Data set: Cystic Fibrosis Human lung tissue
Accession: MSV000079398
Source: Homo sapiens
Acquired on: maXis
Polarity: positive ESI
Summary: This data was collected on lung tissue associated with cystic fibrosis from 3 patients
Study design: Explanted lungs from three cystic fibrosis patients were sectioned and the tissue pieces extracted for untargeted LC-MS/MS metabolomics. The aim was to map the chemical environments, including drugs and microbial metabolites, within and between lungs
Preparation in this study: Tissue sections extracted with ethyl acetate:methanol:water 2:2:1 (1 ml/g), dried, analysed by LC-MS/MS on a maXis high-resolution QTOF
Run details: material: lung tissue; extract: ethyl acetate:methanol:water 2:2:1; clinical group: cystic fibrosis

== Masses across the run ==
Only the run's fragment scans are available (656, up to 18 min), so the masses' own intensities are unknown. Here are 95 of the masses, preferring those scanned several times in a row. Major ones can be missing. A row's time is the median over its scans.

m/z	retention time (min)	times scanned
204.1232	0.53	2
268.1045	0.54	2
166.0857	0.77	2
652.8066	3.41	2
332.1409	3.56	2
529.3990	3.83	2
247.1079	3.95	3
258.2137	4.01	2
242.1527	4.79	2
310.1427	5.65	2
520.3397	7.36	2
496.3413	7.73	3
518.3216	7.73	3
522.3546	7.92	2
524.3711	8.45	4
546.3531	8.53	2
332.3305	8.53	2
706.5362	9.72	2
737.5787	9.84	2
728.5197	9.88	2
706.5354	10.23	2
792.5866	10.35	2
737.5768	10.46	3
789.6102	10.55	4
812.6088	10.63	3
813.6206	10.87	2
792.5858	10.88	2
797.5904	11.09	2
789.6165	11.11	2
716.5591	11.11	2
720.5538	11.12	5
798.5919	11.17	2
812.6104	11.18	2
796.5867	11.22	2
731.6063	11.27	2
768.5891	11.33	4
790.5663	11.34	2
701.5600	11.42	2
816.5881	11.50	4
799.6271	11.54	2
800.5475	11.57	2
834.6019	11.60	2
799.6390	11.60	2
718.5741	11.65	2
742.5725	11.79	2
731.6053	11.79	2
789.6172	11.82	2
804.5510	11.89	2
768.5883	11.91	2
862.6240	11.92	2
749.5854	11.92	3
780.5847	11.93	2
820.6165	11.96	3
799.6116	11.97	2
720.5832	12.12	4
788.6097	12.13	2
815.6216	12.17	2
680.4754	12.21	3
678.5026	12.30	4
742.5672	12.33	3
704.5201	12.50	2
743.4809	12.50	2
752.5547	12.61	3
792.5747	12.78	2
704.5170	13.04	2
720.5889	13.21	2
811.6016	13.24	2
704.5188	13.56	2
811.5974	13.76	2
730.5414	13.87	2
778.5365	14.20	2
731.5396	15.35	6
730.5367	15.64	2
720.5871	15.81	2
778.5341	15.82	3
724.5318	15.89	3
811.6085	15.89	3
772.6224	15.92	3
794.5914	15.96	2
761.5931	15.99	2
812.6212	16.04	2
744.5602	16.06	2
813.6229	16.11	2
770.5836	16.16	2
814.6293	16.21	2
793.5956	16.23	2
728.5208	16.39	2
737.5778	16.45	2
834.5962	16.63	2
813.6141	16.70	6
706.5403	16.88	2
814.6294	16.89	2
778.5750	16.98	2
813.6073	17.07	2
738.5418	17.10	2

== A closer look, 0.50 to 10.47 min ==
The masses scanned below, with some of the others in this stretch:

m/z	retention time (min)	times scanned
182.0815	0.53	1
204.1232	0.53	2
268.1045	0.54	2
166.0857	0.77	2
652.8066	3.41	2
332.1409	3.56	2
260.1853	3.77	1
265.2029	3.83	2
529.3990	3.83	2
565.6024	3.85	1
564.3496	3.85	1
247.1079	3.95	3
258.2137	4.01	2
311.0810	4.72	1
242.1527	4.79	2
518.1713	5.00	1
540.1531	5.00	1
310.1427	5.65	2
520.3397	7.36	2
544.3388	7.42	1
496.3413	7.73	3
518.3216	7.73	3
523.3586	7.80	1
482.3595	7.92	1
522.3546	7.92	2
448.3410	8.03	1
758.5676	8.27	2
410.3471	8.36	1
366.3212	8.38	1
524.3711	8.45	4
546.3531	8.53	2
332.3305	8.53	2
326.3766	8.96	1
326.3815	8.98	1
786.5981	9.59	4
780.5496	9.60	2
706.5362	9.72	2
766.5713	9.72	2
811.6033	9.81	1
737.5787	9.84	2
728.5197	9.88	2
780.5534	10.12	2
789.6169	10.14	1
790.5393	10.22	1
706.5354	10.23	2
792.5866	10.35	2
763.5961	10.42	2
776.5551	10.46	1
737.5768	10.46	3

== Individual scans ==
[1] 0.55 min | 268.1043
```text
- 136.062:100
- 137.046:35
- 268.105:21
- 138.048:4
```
[M+H]+ of C10H13N5O4, probably Adenosine, Nc1ncnc2c1ncn2C1OC(CO)C(O)C1O. (p = 0.83).
Assigned peaks:
- 136.062 C5H6N5+ protonated adenine
- 137.046 C5H5N4O+ (C5H9NO3 lost)
- 268.105 C10H14N5O4+ (precursor)
Candidates for C10H13N5O4 [M+H]+, with the chance of each:
- Adenosine, Nc1ncnc2c1ncn2C1OC(CO)C(O)C1O: 0.83
- other: 0.17

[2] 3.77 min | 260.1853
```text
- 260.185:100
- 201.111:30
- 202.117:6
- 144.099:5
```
Ion formula probably C13H26NO4+. A better scan would help confirm this. (p = 0.88).
Assigned peaks:
- 201.111 C10H17O4+ (C3H9N lost)
- 260.185 C13H26NO4+ (precursor)

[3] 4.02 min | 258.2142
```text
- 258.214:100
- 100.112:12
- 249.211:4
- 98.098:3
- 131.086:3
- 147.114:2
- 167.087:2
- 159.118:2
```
No formula scored well. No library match.

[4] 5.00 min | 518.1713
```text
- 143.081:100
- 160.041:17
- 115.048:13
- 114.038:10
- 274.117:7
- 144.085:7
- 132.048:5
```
[M+H]+ of piperacillin (C23H27N5O7S); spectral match. CCN1CCN(C(=O)NC(C(=O)NC2C(=O)N3C2SC(C)(C)C3C(=O)O)c2ccccc2)C(=O)C1=O.
Assigned peaks:
- 114.038 C5H8NS+
- 132.048 C5H10NOS+
- 143.081 C6H11N2O2+

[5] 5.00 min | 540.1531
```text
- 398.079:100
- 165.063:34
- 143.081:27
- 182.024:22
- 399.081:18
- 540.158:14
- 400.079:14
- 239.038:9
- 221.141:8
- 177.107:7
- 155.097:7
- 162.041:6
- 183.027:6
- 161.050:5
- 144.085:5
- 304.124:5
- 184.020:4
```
Appears at about the same time as scan 4, and together they fit one molecule, C23H27N5O7S, as [M+H]+ there and [M+Na]+ here. Likely piperacillin, CCN1CCN(C(=O)NC(C(=O)NC2C(=O)N3C2SC(C)(C)C3C(=O)O)c2ccccc2)C(=O)C1=O or a close isomer (C23H27N5O7S, [M+Na]+). (p = 0.85).
Assigned peaks:
- 177.107 C7H17N2OS+

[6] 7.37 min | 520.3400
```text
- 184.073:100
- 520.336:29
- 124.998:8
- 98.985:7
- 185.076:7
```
Likely the lipid LPC 18:2 (C26H50NO7P, [M+H]+). (p = 0.83).
Assigned peaks:
- 98.985 H4O4P+
- 520.336 C26H51NO7P+ (precursor)

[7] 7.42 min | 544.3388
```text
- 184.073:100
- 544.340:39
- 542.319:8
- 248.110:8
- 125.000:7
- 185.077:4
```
A weak lead: LPC 20:4, C28H50NO7P, [M+H]+. (p = 0.52)

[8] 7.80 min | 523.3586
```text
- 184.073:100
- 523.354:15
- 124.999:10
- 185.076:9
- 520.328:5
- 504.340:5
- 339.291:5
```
The ion is C26H53NO7P+. What was isolated is the M+1 isotope of that ion. (p = 0.94)

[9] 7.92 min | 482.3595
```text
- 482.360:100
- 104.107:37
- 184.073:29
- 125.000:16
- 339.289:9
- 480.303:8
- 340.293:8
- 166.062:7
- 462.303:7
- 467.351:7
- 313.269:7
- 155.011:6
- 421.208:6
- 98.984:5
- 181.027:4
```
Likely the lipid LPC O-16:0 (C24H52NO6P, [M+H]+). (p = 0.72).
Assigned peaks:
- 98.984 H4O4P+
- 104.107 C5H14NO+
- 166.062 C5H13NO3P+
- 339.289 C21H39O3+
- 482.360 C24H53NO6P+ (precursor)

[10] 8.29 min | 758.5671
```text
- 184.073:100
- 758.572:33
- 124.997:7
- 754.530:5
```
Likely the lipid PC 34:2 (C42H80NO8P, [M+H]+). (p = 0.82)

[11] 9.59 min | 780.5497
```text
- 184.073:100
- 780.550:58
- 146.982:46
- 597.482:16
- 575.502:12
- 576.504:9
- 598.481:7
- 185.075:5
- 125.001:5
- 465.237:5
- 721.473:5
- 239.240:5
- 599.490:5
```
Ion formula probably C42H80NNaO8P+. (p = 0.62).
Assigned peaks:
- 146.982 C2H5NaO4P+
- 465.237 C23H39NaO6P+
- 721.473 C39H71NaO8P+ (C3H9N lost)
- 780.550 C42H80NNaO8P+ (precursor)

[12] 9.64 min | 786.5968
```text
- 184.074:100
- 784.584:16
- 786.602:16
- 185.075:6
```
The ion is C44H85NO8P+. (p = 0.93) Class: Glycerophospholipids. A better scan would help confirm this.

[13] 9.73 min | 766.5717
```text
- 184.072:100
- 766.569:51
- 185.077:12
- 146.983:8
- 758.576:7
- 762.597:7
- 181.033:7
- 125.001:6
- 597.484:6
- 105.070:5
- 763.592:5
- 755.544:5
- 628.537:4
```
Ion formula probably C44H81NO7P+. (p = 0.87).
Assigned peaks:
- 105.070 C8H9+
- 146.983 C4H4O4P+
- 628.537 C37H75NO4P+ (C7H6O3 lost)
- 766.569 C44H81NO7P+ (precursor)

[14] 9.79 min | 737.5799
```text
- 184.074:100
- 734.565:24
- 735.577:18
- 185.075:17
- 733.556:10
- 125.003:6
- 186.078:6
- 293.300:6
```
Ion formula probably C39H82N2O8P+. This ion alone may not settle the call. (p = 0.60)

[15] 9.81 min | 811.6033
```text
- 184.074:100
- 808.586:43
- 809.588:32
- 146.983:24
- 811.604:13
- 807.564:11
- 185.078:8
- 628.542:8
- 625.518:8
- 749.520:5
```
Likely the lipid PC 38:4 (C46H84NO8P, [M+H]+). What was isolated is the M+1 isotope of that ion. (p = 0.73)

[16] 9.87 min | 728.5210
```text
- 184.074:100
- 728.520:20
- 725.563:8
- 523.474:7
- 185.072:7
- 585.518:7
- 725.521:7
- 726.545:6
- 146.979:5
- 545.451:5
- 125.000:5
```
Likely formula C40H74NO8P ([M+H]+, ion C40H75NO8P+). (p = 0.90)

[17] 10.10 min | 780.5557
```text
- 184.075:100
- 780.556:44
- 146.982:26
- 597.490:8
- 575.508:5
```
Ion formula probably C42H80NNaO8P+. (p = 0.62). Class: Glycerophospholipids.
Assigned peaks:
- 146.982 C2H5NaO4P+
- 597.490 C39H65O4+
- 780.556 C42H80NNaO8P+ (precursor)

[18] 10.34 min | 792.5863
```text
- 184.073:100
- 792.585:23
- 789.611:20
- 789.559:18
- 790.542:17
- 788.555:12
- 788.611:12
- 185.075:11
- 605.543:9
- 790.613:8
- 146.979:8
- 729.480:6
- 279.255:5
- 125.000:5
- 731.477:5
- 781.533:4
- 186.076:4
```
Likely formula C46H82NO7P ([M+H]+, ion C46H83NO7P+). (p = 0.85)

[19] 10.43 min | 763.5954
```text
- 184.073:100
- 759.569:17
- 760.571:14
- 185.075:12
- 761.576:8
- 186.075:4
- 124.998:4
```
Ion formula probably C41H84N2O8P+. This ion alone may not settle the call. (p = 0.59)

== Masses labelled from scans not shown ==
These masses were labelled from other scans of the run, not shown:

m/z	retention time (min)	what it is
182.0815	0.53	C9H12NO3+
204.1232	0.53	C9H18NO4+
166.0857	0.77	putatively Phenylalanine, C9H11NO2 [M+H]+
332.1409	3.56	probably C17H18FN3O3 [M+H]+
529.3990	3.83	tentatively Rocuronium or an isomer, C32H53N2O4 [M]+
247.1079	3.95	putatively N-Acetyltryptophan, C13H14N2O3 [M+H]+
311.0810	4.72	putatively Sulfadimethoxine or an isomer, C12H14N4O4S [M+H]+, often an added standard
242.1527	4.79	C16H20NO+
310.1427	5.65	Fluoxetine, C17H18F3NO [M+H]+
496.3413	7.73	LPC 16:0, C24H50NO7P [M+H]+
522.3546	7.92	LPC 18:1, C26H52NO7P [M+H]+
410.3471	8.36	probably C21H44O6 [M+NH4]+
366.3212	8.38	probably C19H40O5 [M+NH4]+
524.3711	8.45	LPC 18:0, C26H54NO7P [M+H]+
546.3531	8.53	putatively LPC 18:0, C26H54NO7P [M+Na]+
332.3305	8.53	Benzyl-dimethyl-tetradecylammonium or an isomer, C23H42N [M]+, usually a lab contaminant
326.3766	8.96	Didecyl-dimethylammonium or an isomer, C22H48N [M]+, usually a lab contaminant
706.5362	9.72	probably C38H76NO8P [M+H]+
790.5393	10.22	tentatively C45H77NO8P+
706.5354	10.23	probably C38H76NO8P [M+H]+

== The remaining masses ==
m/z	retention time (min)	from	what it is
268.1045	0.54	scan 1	likely Adenosine, C10H13N5O4 [M+H]+
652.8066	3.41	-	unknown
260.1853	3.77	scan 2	tentatively C13H26NO4+
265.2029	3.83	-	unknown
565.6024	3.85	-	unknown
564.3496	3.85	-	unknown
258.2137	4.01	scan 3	unknown
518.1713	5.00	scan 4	putatively piperacillin, C23H27N5O7S [M+H]+
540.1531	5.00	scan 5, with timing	probably [M+Na]+ of the molecule that gives 518.1713 (putatively piperacillin)
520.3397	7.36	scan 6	likely LPC 18:2, C26H50NO7P [M+H]+
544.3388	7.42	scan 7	tentatively LPC 20:4, C28H50NO7P [M+H]+
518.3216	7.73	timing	probably [M+Na]+ of the molecule that gives 496.3413 (LPC 16:0)
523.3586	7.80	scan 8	perhaps an isotope peak of C26H53NO7P+
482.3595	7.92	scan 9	likely LPC O-16:0, C24H52NO6P [M+H]+
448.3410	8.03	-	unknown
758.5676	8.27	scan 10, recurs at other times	likely PC 34:2, C42H80NO8P [M+H]+ (perhaps background, or a peak's tail)
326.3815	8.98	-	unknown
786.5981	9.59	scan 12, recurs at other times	probably C44H85NO8P+ (perhaps background, or a peak's tail)
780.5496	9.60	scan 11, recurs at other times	tentatively C42H80NNaO8P+ (perhaps background, or a peak's tail)
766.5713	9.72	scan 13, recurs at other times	tentatively C44H81NO7P+ (perhaps background, or a peak's tail)
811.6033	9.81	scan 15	perhaps an isotope peak of C46H85NO8P+
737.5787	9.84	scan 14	tentatively C39H82N2O8P+
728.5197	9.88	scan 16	probably C40H74NO8P [M+H]+
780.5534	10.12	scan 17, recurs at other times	tentatively C42H80NNaO8P+ (perhaps background, or a peak's tail)
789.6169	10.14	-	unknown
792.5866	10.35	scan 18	probably C46H82NO7P [M+H]+
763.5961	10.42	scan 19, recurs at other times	tentatively C41H84N2O8P+ (perhaps background, or a peak's tail)
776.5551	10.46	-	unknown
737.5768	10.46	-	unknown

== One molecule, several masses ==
- At 5.00 min, 2 masses probably come from one molecule, putatively piperacillin (C23H27N5O7S): 518.1713 [M+H]+ and 540.1531 [M+Na]+.
- At 7.73 min, 2 masses probably come from one molecule, LPC 16:0 (C24H50NO7P): 496.3413 [M+H]+ and 518.3216 [M+Na]+.